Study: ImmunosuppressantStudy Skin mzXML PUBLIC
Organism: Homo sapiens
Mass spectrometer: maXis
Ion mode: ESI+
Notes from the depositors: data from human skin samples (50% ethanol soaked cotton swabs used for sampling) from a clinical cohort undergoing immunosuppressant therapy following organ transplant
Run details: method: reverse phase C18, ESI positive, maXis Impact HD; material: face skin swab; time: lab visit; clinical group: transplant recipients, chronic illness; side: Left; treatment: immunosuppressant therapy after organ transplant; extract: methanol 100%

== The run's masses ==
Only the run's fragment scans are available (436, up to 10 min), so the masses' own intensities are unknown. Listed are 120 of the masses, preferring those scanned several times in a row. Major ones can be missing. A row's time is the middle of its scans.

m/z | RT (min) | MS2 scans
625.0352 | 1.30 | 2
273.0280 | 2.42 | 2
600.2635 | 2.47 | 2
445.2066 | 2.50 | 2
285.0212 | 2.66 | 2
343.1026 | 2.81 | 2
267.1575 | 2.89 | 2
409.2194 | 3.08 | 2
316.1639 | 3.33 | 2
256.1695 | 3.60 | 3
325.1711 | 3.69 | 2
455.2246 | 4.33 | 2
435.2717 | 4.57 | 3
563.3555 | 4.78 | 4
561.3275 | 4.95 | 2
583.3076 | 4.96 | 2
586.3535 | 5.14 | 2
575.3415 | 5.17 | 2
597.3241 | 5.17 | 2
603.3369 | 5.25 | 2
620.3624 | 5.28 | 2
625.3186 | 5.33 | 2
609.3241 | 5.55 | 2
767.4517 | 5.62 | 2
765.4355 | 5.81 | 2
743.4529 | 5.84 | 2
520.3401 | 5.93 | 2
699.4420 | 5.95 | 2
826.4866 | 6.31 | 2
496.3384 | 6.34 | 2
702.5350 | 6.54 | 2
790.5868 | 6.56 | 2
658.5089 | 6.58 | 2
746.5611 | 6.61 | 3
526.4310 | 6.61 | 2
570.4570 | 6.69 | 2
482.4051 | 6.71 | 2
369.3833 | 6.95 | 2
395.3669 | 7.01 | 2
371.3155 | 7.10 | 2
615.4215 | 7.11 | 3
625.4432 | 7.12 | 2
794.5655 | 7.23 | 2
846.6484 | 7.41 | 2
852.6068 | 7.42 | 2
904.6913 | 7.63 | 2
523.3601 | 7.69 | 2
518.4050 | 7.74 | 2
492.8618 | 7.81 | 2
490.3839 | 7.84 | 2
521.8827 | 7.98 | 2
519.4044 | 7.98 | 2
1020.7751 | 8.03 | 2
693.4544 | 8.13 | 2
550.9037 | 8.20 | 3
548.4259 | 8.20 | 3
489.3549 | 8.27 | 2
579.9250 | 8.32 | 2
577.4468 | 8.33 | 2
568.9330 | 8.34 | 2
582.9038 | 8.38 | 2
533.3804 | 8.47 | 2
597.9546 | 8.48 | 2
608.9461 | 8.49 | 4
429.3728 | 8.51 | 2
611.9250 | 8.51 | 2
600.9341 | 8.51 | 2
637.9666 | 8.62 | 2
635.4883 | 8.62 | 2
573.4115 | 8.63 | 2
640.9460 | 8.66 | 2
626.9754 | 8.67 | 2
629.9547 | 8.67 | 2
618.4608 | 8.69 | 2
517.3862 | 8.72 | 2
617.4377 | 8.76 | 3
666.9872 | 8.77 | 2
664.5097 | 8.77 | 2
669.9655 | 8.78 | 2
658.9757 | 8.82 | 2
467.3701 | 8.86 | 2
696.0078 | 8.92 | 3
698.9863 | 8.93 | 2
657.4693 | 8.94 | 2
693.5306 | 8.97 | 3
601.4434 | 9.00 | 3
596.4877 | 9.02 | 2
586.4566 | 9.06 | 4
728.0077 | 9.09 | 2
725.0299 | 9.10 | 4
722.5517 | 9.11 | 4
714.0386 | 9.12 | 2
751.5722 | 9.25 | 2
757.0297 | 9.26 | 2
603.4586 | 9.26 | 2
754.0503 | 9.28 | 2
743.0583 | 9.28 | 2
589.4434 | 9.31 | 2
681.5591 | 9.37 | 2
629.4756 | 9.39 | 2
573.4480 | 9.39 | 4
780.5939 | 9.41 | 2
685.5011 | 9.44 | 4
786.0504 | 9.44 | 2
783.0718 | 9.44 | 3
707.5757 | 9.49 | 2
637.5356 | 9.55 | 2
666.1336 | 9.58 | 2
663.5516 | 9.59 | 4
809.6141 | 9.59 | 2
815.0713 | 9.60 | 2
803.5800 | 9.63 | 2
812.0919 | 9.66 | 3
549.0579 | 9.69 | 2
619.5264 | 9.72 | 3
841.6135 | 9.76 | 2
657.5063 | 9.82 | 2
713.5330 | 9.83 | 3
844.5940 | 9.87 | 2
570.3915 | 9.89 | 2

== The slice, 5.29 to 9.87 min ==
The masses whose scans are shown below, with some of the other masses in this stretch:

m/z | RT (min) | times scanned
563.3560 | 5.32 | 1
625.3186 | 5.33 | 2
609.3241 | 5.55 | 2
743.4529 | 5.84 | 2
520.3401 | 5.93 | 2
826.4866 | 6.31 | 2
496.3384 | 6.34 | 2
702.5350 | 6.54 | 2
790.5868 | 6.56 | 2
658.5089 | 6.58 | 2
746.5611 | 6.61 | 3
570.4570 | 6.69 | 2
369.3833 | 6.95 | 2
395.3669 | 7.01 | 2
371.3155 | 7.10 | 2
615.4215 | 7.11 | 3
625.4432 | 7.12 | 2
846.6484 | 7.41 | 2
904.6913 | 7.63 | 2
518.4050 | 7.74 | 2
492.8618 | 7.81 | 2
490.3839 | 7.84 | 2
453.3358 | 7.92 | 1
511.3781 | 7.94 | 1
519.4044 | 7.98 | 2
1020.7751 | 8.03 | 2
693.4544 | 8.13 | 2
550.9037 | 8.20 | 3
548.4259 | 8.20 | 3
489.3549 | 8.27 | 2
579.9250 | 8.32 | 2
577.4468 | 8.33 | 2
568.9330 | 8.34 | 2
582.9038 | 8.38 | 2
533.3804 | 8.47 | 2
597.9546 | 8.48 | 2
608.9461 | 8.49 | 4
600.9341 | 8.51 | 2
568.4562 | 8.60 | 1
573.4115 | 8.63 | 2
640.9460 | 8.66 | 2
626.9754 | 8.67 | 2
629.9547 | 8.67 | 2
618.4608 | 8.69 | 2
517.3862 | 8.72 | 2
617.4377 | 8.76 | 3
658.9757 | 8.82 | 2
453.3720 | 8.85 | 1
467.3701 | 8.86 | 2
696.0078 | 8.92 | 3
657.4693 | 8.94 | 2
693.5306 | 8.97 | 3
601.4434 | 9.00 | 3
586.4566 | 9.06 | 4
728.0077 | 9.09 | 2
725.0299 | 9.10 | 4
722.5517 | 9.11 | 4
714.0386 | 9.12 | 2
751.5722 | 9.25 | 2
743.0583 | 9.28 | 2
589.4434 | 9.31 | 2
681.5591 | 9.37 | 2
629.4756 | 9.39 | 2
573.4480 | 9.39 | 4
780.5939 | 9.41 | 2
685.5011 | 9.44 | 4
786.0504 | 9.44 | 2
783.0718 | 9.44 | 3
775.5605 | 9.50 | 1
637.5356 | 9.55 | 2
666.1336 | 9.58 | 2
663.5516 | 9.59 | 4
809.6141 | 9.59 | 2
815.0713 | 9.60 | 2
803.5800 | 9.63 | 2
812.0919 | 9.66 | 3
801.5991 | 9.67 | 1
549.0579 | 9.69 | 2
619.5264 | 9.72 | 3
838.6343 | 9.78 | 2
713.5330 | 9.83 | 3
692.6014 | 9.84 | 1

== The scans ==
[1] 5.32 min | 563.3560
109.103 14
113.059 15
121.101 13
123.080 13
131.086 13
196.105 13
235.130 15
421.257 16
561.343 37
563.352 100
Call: Small ions: 131.086 C10H11+, 121.101 C9H13+. No confident formula. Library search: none.

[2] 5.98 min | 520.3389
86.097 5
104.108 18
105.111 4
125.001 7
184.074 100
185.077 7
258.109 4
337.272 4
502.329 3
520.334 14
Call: Lipid: LPC 18:2 (C26H50NO7P, [M+H]+).
Fragment ions:
  86.097 = C5H12N+
  104.108 = C5H14NO+
  125.001 = C2H6O4P+
  184.074 = C5H15NO4P+
  258.109 = C8H21NO6P+
  520.334 = C26H51NO7P+ precursor

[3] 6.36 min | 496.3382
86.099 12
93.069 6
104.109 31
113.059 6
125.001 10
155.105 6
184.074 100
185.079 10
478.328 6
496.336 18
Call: The ion is C24H51NO7P+. Likely class: Glycerophospholipids.
Fragment ions:
  93.069 = C7H9+
  113.059 = C6H9O2+
  125.001 = C2H6O4P+
  184.074 = C5H15NO4P+
  478.328 = C24H49NO6P+ loss of H2O
  496.336 = C24H51NO7P+ precursor

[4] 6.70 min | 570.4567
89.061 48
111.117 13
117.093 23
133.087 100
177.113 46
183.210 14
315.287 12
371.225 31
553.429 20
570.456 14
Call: Ion C29H64NO9+, likely [M+NH4]+ of C29H60O9; structure open. Likely class: Organooxygen compounds.
Ranked candidates for C29H60O9 [M+NH4]+:
  CCCCCCCCCCCCCOCCOCCOCCOCCOCCOCCOCCOCCO: 0.45
  CC(C)CCCCCCCCCCOCCOCCOCCOCCOCCOCCOCCOCCO: 0.12
  none of these: 0.43
Fragment ions:
  89.061 = C4H9O2+
  111.117 = C8H15+
  133.087 = C6H13O3+
  177.113 = C8H17O4+
  183.210 = C13H27+
  553.429 = C29H61O9+ loss of NH3
  570.456 = C29H64NO9+ precursor

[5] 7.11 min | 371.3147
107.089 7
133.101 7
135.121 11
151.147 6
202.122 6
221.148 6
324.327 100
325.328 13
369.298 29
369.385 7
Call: Small ions: 133.101 C10H13+. No confident formula. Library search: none.

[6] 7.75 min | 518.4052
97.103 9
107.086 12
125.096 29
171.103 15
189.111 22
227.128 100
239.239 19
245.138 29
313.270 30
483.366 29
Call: Tentative composition C28H56NO7+.
Fragment ions:
  107.086 = C8H11+
  125.096 = C8H13O+
  171.103 = C9H15O3+
  227.128 = C12H19O4+
  245.138 = C12H21O5+
  483.366 = C28H51O6+ loss of H2O + NH3

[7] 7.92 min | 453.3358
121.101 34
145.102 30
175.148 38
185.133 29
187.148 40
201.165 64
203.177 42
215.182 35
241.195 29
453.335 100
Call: The ion is C30H45O3+.
Ranked candidates for C30H44O3 [M+H]+:
  CC(=CC=CC(C)C1CCC2(C)C3CCC4C(C)(C)C(=O)CCC45CC35CCC12C)C(=O)O: 0.25
  C=C(C)C12CCC3(C)C(CCC4C5(C)CCC(=O)C(C)(C)C5CCC43C)C1C1CC2OC1=O: 0.04
  none of these: 0.71
Fragment ions:
  121.101 = C9H13+
  145.102 = C11H13+
  175.148 = C13H19+
  185.133 = C14H17+
  187.148 = C14H19+
  201.165 = C15H21+
  241.195 = C18H25+
  453.335 = C30H45O3+ precursor

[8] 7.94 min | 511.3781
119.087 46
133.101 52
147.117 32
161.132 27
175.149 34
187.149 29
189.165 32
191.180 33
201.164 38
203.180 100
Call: The ion is C33H51O4+.
Fragment ions:
  119.087 = C9H11+
  133.101 = C10H13+
  147.117 = C11H15+
  161.132 = C12H17+
  175.149 = C13H19+
  189.165 = C14H21+
  191.180 = C14H23+
  201.164 = C15H21+
  203.180 = C15H23+

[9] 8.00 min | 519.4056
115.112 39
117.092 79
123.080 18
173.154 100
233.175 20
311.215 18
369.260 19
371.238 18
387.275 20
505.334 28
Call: Tentative composition C32H55O5+. This scan alone may not settle the call.
Fragment ions:
  115.112 = C7H15O+
  117.092 = C6H13O2+
  123.080 = C8H11O+
  173.154 = C10H21O2+
  233.175 = C12H25O4+

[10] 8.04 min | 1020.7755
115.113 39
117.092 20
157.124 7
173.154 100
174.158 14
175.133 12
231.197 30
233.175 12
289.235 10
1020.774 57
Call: Tentative composition C52H110NO17+.
Fragment ions:
  115.113 = C7H15O+
  117.092 = C6H13O2+
  173.154 = C10H21O2+
  175.133 = C9H19O3+
  231.197 = C16H25N+•
  233.175 = C12H25O4+
  1020.774 = C52H110NO17+ precursor

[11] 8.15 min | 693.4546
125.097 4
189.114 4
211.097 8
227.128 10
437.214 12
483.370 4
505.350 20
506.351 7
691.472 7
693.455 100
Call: Tentative composition C37H66NaO10+.
Fragment ions:
  211.097 = C11H15O4+
  227.128 = C12H19O4+
  437.214 = C21H34NaO8+
  483.370 = C28H51O6+
  693.455 = C37H66NaO10+ precursor

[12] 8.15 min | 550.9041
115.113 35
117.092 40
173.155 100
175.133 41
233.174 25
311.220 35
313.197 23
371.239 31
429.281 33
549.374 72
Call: Small ions: 173.155 C10H21O2+, 117.092 C6H13O2+. No confident formula. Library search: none.

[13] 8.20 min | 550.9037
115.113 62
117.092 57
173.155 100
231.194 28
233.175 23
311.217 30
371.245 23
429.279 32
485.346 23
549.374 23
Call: Small ions: 173.155 C10H21O2+, 117.092 C6H13O2+, 115.113 C7H15O+. No confident formula. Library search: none.

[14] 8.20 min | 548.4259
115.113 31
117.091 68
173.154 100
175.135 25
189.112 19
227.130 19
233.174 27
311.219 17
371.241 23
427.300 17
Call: Small ions: 117.091 C6H13O2+. No confident formula. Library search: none.

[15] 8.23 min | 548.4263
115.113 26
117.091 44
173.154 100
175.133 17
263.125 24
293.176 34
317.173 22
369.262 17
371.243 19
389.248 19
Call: Small ions: 173.154 C10H21O2+. No confident formula. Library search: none.

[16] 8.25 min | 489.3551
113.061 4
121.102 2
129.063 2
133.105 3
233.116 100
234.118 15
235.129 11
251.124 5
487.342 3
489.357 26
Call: Ion C28H50NaO5+, likely [M+Na]+ of C28H50O5; structure open.
Fragment ions:
  235.129 = C12H20NaO3+
  251.124 = C12H20NaO4+
  489.357 = C28H50NaO5+ precursor

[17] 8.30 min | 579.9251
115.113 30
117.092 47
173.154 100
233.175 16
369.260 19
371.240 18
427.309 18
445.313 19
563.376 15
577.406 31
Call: Small ions: 173.154 C10H21O2+, 117.092 C6H13O2+. No confident formula. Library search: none.

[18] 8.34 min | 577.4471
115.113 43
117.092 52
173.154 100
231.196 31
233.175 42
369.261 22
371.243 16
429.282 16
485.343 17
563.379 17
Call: Tentative composition C35H61O6+. This scan alone may not settle the call.

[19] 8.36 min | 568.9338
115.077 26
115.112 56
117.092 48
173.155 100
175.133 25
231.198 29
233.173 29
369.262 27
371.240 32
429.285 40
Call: Small ions: 117.092 C6H13O2+, 115.112 C7H15O+. No confident formula. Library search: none.

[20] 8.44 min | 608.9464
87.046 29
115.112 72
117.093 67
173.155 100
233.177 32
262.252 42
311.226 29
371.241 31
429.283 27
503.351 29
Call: Small ions: 115.112 C7H15O+. No confident formula. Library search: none.

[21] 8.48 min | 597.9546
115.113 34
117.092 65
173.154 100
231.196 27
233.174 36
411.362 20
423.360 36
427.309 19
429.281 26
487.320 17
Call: Small ions: 117.092 C6H13O2+, 115.113 C7H15O+. No confident formula. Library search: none.

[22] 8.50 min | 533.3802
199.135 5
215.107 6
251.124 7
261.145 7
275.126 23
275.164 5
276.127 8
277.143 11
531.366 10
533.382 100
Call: Tentative composition C30H54NaO6+. Another ion of the same compound would help confirm this.

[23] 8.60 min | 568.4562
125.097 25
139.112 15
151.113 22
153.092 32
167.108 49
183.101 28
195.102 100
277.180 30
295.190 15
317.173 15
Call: Ion C33H62NO6+, likely [M+NH4]+ of C33H58O6; structure open.
Fragment ions:
  125.097 = C8H13O+
  139.112 = C9H15O+
  151.113 = C10H15O+
  183.101 = C10H15O3+
  195.102 = C11H15O3+
  277.180 = C17H25O3+
  295.190 = C17H27O4+

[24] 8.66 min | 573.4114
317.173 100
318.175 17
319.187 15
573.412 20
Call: Appears at about the same time as scan 23, and together they fit one molecule, C33H58O6, as [M+NH4]+ there and [M+Na]+ here. That would make the ion C33H58NaO6+.
Fragment ions:
  317.173 = C17H26NaO4+
  319.187 = C17H28NaO4+
  573.412 = C33H58NaO6+ precursor

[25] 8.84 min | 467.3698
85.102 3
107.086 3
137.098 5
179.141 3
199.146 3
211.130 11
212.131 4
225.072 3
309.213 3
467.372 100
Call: Small ions: 107.086 C8H11+, 85.102 C6H13+. No confident formula. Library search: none.

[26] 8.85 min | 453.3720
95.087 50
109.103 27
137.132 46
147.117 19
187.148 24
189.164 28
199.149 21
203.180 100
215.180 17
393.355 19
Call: The ion is C31H49O2+.
Fragment ions:
  137.132 = C10H17+
  147.117 = C11H15+
  187.148 = C14H19+
  189.164 = C14H21+
  199.149 = C15H19+
  203.180 = C15H23+
  215.180 = C16H23+

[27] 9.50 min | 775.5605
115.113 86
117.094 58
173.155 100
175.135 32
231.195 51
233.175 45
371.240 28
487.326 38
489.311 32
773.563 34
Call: Small ions: 173.155 C10H21O2+, 115.113 C7H15O+. No confident formula. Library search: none.

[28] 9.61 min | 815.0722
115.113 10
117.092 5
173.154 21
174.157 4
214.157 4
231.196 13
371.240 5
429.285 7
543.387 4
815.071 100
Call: Small ions: 173.154 C10H21O2+, 115.113 C7H15O+. No confident formula. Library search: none.

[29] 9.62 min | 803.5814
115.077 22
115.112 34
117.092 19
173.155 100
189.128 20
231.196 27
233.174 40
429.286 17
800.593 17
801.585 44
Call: Small ions: 117.092 C6H13O2+. No confident formula. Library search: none.

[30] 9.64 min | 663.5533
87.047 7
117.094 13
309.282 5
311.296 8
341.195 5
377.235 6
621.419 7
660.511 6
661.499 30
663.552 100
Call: Tentative composition C41H75O6+. This scan alone may not settle the call.

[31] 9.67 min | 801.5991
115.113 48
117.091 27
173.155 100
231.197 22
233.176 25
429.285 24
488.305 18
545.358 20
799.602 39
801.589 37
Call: Small ions: 173.155 C10H21O2+. No confident formula. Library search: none.

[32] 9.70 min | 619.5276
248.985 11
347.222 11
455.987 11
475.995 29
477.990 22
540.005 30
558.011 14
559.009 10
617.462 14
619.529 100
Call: No confident formula. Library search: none.

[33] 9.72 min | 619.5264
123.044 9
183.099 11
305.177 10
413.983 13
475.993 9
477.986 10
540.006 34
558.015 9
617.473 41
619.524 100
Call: No confident formula. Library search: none.

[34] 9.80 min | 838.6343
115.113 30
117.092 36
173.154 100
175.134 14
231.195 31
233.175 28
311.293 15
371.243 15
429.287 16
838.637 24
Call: Small ions: 117.092 C6H13O2+. No confident formula. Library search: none.

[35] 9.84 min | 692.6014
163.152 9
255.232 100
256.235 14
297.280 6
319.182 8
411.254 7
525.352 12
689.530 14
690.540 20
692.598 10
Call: Formula candidates: C39H82NO8+ 0.18. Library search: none.

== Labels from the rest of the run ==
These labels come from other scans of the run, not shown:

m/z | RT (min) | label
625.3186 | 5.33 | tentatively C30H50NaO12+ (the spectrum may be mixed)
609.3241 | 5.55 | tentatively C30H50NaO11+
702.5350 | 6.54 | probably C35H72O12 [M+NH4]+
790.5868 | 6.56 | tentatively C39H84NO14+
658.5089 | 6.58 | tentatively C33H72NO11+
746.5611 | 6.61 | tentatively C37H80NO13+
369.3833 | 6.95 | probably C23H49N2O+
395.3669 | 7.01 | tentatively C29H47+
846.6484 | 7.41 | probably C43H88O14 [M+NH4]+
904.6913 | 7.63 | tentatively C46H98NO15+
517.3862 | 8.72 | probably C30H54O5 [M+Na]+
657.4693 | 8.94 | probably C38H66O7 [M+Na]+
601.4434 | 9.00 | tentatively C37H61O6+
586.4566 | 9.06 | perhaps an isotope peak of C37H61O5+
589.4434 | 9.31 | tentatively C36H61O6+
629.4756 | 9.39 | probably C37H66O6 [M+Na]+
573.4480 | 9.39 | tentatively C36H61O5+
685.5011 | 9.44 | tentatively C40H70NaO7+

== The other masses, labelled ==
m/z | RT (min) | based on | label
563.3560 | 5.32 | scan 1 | unlabelled
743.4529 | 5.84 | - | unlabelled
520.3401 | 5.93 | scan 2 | LPC 18:2, C26H50NO7P [M+H]+
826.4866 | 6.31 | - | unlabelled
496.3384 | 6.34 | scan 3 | C24H51NO7P+
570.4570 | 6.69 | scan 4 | probably C29H60O9 [M+NH4]+
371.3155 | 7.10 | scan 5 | unlabelled
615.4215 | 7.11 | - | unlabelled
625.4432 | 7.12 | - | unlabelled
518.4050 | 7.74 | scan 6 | tentatively C28H56NO7+
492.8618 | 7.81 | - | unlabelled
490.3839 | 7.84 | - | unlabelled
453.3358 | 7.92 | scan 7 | C30H45O3+
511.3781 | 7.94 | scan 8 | C33H51O4+
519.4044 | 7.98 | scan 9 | tentatively C32H55O5+
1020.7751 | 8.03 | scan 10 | tentatively C52H110NO17+
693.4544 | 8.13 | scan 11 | tentatively C37H66NaO10+
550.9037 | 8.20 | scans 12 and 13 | unlabelled
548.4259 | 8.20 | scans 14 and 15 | unlabelled
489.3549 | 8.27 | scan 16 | probably C28H50O5 [M+Na]+
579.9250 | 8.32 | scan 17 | unlabelled
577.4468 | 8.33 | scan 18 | tentatively C35H61O6+
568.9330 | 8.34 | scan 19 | unlabelled
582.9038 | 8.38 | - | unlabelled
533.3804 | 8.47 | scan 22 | tentatively C30H54NaO6+
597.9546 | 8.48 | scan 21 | unlabelled
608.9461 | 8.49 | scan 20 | unlabelled
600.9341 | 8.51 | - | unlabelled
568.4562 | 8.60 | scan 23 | probably C33H58O6 [M+NH4]+
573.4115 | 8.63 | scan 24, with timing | probably [M+Na]+ of the molecule that gives 568.4562 (C33H58O6)
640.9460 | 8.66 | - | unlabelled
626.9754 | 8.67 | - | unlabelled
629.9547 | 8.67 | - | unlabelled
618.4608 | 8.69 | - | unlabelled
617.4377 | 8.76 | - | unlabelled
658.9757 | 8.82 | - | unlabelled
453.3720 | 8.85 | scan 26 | C31H49O2+
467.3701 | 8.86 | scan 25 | unlabelled
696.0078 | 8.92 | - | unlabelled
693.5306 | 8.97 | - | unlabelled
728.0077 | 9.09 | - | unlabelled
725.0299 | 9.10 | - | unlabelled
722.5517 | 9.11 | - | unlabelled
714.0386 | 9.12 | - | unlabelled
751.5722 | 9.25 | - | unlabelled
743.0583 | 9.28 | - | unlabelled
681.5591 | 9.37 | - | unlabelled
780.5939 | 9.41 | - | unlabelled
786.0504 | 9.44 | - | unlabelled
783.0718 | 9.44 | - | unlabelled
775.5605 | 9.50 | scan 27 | unlabelled
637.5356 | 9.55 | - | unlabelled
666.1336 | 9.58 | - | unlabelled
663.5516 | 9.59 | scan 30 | tentatively C41H75O6+
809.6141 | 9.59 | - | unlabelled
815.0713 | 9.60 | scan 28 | unlabelled
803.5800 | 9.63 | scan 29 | unlabelled
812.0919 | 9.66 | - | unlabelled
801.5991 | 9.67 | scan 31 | unlabelled
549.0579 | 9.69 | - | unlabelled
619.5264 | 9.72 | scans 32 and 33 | unlabelled
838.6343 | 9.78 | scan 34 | unlabelled
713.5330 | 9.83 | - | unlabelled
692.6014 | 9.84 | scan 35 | unlabelled

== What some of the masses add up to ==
- At 8.60 min, 2 masses probably come from one molecule, C33H58O6: 568.4562 [M+NH4]+ and 573.4115 [M+Na]+.